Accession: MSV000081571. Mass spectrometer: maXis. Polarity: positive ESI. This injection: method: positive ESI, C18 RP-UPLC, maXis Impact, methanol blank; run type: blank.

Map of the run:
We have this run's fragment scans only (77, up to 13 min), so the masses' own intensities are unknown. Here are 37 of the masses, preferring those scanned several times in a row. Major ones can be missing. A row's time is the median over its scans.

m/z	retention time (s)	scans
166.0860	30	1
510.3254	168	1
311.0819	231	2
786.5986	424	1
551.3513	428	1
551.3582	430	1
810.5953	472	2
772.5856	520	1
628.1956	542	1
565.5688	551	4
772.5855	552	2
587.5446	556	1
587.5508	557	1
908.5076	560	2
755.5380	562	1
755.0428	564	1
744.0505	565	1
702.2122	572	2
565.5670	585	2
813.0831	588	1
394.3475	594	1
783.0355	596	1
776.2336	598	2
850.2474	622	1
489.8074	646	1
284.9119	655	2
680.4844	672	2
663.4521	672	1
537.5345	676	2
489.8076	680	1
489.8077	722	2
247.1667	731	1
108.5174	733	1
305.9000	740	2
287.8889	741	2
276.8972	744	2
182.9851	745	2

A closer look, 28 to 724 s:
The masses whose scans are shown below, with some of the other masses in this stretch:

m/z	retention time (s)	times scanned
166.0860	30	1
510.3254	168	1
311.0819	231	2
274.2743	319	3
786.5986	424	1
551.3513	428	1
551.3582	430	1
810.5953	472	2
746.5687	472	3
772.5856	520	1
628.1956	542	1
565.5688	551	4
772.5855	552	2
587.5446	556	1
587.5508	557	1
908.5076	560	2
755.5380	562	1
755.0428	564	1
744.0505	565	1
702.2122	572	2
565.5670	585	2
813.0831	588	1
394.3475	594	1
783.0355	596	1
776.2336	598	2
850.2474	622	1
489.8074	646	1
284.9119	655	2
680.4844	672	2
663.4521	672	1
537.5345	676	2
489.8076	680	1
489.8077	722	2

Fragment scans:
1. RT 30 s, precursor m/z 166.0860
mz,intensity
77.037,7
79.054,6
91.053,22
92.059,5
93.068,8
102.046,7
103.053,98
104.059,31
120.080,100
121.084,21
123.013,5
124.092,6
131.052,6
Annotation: [M+H]+ of C9H11NO2, probably Phenylalanine, NC(Cc1ccccc1)C(=O)O. A better scan would help confirm this. Estimated probability 0.89.
Ranked candidates for C9H11NO2 [M+H]+: Phenylalanine, NC(Cc1ccccc1)C(=O)O (0.89) | not listed (0.11)
Peak assignments: 79.054: C6H7+ (piece *c1ccccc1) | 91.053: C7H7+ benzyl/tropylium | 103.053: C8H7+ (loss of CH5NO2) | 120.080: C8H10N+ phenylalanine immonium

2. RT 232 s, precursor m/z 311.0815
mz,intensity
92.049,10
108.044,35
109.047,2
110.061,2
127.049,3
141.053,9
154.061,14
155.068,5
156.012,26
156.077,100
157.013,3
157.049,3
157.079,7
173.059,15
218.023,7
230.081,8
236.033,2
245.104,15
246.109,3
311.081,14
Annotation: [M+H]+ of C12H14N4O4S, probably Sulfadimethoxine, COc1cc(NS(=O)(=O)c2ccc(N)cc2)nc(OC)n1. Estimated probability 0.78.
Ranked candidates for C12H14N4O4S [M+H]+: Sulfadimethoxine, COc1cc(NS(=O)(=O)c2ccc(N)cc2)nc(OC)n1 (0.78) | sulphamoprine, COc1cc(OC)nc(NS(=O)(=O)c2ccc(N)cc2)n1 (0.09) | Sulfadoxine, COc1ncnc(NS(=O)(=O)c2ccc(N)cc2)c1OC (0.05) | not listed (0.08)
Peak assignments: 92.049: C6H6N+ (piece *c1ccc(N)cc1) | 108.044: C6H6NO+ | 154.061: C6H8N3O2+ (piece *Nc1cc(OC)nc(OC)n1) | 156.012: C6H6NO2S+ (piece *S(=O)(=O)c1ccc(N)cc1) | 156.077: C6H10N3O2+ (piece *Nc1cc(OC)nc(OC)n1) | 173.059: C9H7N3O+• | 218.023: C6H8N3O4S+ (piece *S(=O)(=O)Nc1cc(OC)nc(OC)n1) | 245.104: C12H13N4O2+ (loss of H2O2S) | 311.081: C12H15N4O4S+ (precursor)

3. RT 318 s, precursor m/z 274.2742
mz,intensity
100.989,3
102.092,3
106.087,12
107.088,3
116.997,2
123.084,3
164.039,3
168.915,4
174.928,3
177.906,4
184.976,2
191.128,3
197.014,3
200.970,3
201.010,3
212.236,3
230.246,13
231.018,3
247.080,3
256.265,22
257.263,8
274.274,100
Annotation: C16H36NO2+; most likely C16H35NO2 as [M+H]+. No structure assigned.

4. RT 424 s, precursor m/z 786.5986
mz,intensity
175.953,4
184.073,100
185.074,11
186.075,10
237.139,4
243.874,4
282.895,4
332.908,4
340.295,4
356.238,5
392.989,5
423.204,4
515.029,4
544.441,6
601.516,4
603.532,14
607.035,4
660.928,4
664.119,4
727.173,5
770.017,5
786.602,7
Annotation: Level 3: PC 36:2 | C44H84NO8P | [M+H]+. Only the total of carbons and double bonds is known.
Peak assignments: 184.073: C5H15NO4P+ | 356.238: C26H30N+ | 603.532: C39H71O4+ | 786.602: C44H85NO8P+ (precursor)

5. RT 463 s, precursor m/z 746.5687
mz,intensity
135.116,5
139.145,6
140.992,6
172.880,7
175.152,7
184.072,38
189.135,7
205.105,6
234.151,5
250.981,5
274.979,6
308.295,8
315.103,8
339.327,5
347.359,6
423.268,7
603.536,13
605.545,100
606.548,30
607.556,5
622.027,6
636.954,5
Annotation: Composition C41H81NO8P+; not identified further. Estimated probability 0.99. Class: Glycerophospholipids.
Peak assignments: 135.116: C10H15+ | 308.295: C20H38NO+ | 339.327: C22H43O2+ | 603.536: C39H71O4+

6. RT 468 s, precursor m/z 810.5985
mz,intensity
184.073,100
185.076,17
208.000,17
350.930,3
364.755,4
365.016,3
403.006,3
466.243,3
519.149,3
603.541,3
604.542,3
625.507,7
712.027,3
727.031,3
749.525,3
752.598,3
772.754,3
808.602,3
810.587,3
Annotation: PC 38:4, C46H84NO8P, [M+H]+; phosphatidylcholine by its class-specific fragments.
Peak assignments: 184.073: C5H15NO4P+ | 208.000: C5H7NO6P+

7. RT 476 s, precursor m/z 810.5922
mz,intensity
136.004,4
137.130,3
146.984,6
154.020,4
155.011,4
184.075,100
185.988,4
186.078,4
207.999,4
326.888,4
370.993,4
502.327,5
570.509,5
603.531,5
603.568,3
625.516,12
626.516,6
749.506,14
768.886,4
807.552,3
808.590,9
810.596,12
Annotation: Best ion formula, uncertain: C46H83NO8P+. What was isolated is the M+2 isotope of that ion.

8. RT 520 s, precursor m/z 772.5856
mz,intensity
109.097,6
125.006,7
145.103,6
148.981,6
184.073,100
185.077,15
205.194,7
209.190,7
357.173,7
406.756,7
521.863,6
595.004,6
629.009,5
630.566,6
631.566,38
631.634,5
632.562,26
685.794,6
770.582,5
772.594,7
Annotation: Composition C43H83NO8P+; not identified further. Estimated probability 0.98. Class: Glycerophospholipids. A better scan would help confirm this.
Peak assignments: 184.073: C5H15NO4P+ | 209.190: C14H25O+ | 631.566: C41H75O4+ | 632.562: C40H74NO4+

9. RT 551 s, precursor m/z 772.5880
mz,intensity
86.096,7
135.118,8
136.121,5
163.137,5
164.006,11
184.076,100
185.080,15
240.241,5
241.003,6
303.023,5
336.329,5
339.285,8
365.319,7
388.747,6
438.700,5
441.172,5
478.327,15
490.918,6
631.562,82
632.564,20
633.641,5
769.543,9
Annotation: Composition C43H83NO8P+; not identified further.

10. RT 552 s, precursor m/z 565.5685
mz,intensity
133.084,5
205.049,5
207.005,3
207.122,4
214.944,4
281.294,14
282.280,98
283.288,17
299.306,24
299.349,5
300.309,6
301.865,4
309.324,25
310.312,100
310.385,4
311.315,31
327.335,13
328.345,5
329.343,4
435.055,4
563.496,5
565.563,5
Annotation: Composition C36H73N2O2+; not identified further. A better scan would help confirm this.

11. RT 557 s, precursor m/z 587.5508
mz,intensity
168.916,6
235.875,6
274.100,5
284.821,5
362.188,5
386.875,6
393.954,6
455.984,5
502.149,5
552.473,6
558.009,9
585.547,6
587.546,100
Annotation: Composition C36H72N2NaO2+; not identified further. Another ion of the same compound would help confirm this.

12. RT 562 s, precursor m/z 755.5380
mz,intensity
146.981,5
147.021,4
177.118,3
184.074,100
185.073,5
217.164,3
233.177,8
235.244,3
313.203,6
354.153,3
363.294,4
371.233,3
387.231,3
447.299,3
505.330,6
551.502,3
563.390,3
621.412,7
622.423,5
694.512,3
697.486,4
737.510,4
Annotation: Best ion formula, uncertain: C41H76N2O8P+. A better scan would help confirm this. Estimated probability 0.62.
Peak assignments: 147.021: C5H8O3P+ | 184.074: C5H15NO4P+ | 622.423: C35H61NO6P+

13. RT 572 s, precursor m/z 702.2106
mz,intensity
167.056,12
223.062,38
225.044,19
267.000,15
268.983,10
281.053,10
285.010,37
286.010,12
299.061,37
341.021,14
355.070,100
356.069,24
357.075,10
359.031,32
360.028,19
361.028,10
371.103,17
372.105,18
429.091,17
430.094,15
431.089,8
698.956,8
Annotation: Reads as siloxane background ion. Estimated probability 0.95.

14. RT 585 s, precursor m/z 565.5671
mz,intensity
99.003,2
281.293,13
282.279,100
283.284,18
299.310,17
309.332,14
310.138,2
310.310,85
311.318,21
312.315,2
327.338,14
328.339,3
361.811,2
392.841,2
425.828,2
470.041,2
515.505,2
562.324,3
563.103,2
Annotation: Likely N-[2-(hexadecanoylamino)ethyl]octadecanamide, CCCCCCCCCCCCCCCCCC(=O)NCCNC(=O)CCCCCCCCCCCCCCC or a close isomer (C36H72N2O2, [M+H]+). Estimated probability 0.73.
Peak assignments: 282.279: C18H36NO+ | 310.310: C20H40NO+ | 327.338: C20H43N2O+

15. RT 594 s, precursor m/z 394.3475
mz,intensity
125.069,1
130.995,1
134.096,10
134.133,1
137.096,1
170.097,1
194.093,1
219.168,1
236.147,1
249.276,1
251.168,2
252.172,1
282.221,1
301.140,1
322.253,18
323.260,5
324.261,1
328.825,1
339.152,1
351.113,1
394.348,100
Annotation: [M+H]+ of C28H43N; best candidate, uncertain: DODPA, CC(C)(C)CC(C)(C)c1ccc(Nc2ccc(C(C)(C)CC(C)(C)C)cc2)cc1. Estimated probability 0.67.
Ranked candidates for C28H43N [M+H]+: DODPA, CC(C)(C)CC(C)(C)c1ccc(Nc2ccc(C(C)(C)CC(C)(C)C)cc2)cc1 (0.67) | not listed (0.33)
Peak assignments: 134.096: C9H12N+ | 170.097: C12H12N+ | 322.253: C23H32N+ (loss of C5H12) | 323.260: C23H33N+• | 394.348: C28H44N+ (precursor)

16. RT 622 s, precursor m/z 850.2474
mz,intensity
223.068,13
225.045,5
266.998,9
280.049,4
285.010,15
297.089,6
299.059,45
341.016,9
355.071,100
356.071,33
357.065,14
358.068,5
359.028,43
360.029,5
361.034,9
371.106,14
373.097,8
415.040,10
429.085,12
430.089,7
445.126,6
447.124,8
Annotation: Reads as siloxane background ion. Estimated probability 0.95.

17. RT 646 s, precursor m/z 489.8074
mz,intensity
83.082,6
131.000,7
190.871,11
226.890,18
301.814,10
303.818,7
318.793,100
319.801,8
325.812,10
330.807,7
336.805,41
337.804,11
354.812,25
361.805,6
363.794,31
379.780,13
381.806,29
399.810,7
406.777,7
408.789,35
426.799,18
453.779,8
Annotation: Reads as inorganic or metal-containing ion. Estimated probability 0.80.

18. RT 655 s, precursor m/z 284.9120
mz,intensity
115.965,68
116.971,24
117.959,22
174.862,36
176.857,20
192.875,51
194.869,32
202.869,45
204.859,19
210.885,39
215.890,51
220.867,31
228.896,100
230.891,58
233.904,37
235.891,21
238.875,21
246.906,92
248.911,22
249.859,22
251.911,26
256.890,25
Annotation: Reads as inorganic or metal-containing ion. Estimated probability 0.80.

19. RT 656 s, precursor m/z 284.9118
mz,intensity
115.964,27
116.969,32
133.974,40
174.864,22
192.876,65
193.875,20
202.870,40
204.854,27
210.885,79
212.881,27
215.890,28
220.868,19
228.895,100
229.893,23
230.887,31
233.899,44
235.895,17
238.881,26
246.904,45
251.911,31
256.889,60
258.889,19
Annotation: Reads as inorganic or metal-containing ion. Estimated probability 0.80.

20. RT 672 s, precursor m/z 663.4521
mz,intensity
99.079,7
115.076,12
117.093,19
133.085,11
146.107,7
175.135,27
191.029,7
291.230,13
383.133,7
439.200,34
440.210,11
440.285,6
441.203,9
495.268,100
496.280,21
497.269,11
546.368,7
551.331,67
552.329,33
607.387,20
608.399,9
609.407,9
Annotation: [M+H]+ of C42H63O4P, probably Tris(2,4-di-tert-butylphenyl)phosphate, CC(C)(C)c1ccc(OP(=O)(Oc2ccc(C(C)(C)C)cc2C(C)(C)C)Oc2ccc(C(C)(C)C)cc2C(C)(C)C)c(C(C)(C)C)c1.

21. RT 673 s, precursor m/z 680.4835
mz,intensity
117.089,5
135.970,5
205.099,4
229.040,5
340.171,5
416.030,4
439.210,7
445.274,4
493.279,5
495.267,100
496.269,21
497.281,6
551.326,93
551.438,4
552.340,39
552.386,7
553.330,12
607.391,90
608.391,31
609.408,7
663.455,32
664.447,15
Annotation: [M+NH4]+ of C42H63O4P, probably Tris(2,4-di-tert-butylphenyl)phosphate, CC(C)(C)c1ccc(OP(=O)(Oc2ccc(C(C)(C)C)cc2C(C)(C)C)Oc2ccc(C(C)(C)C)cc2C(C)(C)C)c(C(C)(C)C)c1. Estimated probability 0.78.
Ranked candidates for C42H63O4P [M+NH4]+: Tris(2,4-di-tert-butylphenyl)phosphate, CC(C)(C)c1ccc(OP(=O)(Oc2ccc(C(C)(C)C)cc2C(C)(C)C)Oc2ccc(C(C)(C)C)cc2C(C)(C)C)c(C(C)(C)C)c1 (0.78) | not listed (0.22)
Peak assignments: 205.099: C9H18O3P+ | 495.267: C30H40O4P+ | 497.281: C30H42O4P+ | 551.326: C34H48O4P+ | 553.330: C33H48NO4P+• | 607.391: C38H56O4P+ (loss of C4H11N) | 609.408: C38H58O4P+ (loss of C4H9N) | 663.455: C42H64O4P+ (loss of NH3) | 664.447: C41H63NO4P+ (loss of CH4)

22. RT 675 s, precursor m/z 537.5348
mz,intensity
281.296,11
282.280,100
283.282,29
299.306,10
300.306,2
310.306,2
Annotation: Tentatively N-[2-(hexadecanoylamino)ethyl]hexadecanamide, CCCCCCCCCCCCCCCC(=O)NCCNC(=O)CCCCCCCCCCCCCCC or a related isomer (C34H68N2O2, [M+H]+). A better scan would help confirm this. Estimated probability 0.70.
Peak assignments: 281.296: C18H37N2+ | 282.280: C18H36NO+ | 299.306: C18H39N2O+

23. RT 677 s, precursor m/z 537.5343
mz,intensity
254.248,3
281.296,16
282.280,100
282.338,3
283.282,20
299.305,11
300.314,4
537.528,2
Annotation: Tentatively N-[2-(hexadecanoylamino)ethyl]hexadecanamide, CCCCCCCCCCCCCCCC(=O)NCCNC(=O)CCCCCCCCCCCCCCC or a related isomer (C34H68N2O2, [M+H]+). Estimated probability 0.68. Class: Fatty Acyls.
Peak assignments: 281.296: C18H37N2+ | 282.280: C18H36NO+ | 299.305: C18H39N2O+

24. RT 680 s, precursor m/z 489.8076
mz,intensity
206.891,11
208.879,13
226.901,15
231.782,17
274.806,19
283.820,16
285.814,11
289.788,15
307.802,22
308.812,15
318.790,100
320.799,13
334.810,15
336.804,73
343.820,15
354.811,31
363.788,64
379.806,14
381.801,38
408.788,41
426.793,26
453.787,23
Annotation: Reads as inorganic or metal-containing ion. Estimated probability 0.80.

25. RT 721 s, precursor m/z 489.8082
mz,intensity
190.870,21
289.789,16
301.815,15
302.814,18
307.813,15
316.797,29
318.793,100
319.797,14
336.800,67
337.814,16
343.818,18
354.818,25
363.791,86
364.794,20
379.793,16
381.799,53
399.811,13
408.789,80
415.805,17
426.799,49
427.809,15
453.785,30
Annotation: Reads as inorganic or metal-containing ion. Estimated probability 0.80.

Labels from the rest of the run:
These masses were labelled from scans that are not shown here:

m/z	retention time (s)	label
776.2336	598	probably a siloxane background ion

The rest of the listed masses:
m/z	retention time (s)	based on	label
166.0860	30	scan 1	likely Phenylalanine, C9H11NO2 [M+H]+
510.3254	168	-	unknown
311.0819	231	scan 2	likely Sulfadimethoxine, C12H14N4O4S [M+H]+, often an added standard
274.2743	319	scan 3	probably C16H35NO2 [M+H]+
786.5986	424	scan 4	PC 36:2, C44H84NO8P [M+H]+
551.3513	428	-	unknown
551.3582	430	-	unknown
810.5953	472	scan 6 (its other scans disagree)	PC 38:4, C46H84NO8P [M+H]+
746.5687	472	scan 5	C41H81NO8P+
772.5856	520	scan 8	probably C43H83NO8P+
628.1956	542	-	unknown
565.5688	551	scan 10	probably C36H73N2O2+
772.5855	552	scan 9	probably C43H83NO8P+
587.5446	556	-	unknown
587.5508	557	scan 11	probably C36H72N2NaO2+
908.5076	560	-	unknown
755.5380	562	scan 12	tentatively C41H76N2O8P+
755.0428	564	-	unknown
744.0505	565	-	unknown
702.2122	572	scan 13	probably a siloxane background ion
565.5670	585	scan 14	likely N-[2-(hexadecanoylamino)ethyl]octadecanamide or an isomer, C36H72N2O2 [M+H]+, usually a lab contaminant
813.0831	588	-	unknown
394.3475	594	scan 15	tentatively DODPA, C28H43N [M+H]+, usually a lab contaminant
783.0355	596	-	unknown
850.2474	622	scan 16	probably a siloxane background ion
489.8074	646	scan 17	probably an inorganic or metal-containing ion
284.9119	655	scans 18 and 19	probably an inorganic or metal-containing ion
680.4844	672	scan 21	likely Tris(2,4-di-tert-butylphenyl)phosphate, C42H63O4P [M+NH4]+, usually a lab contaminant
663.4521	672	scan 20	likely Tris(2,4-di-tert-butylphenyl)phosphate, C42H63O4P [M+H]+, usually a lab contaminant
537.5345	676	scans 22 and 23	tentatively N-[2-(hexadecanoylamino)ethyl]hexadecanamide or an isomer, C34H68N2O2 [M+H]+, usually a lab contaminant
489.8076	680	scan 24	probably an inorganic or metal-containing ion
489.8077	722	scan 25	probably an inorganic or metal-containing ion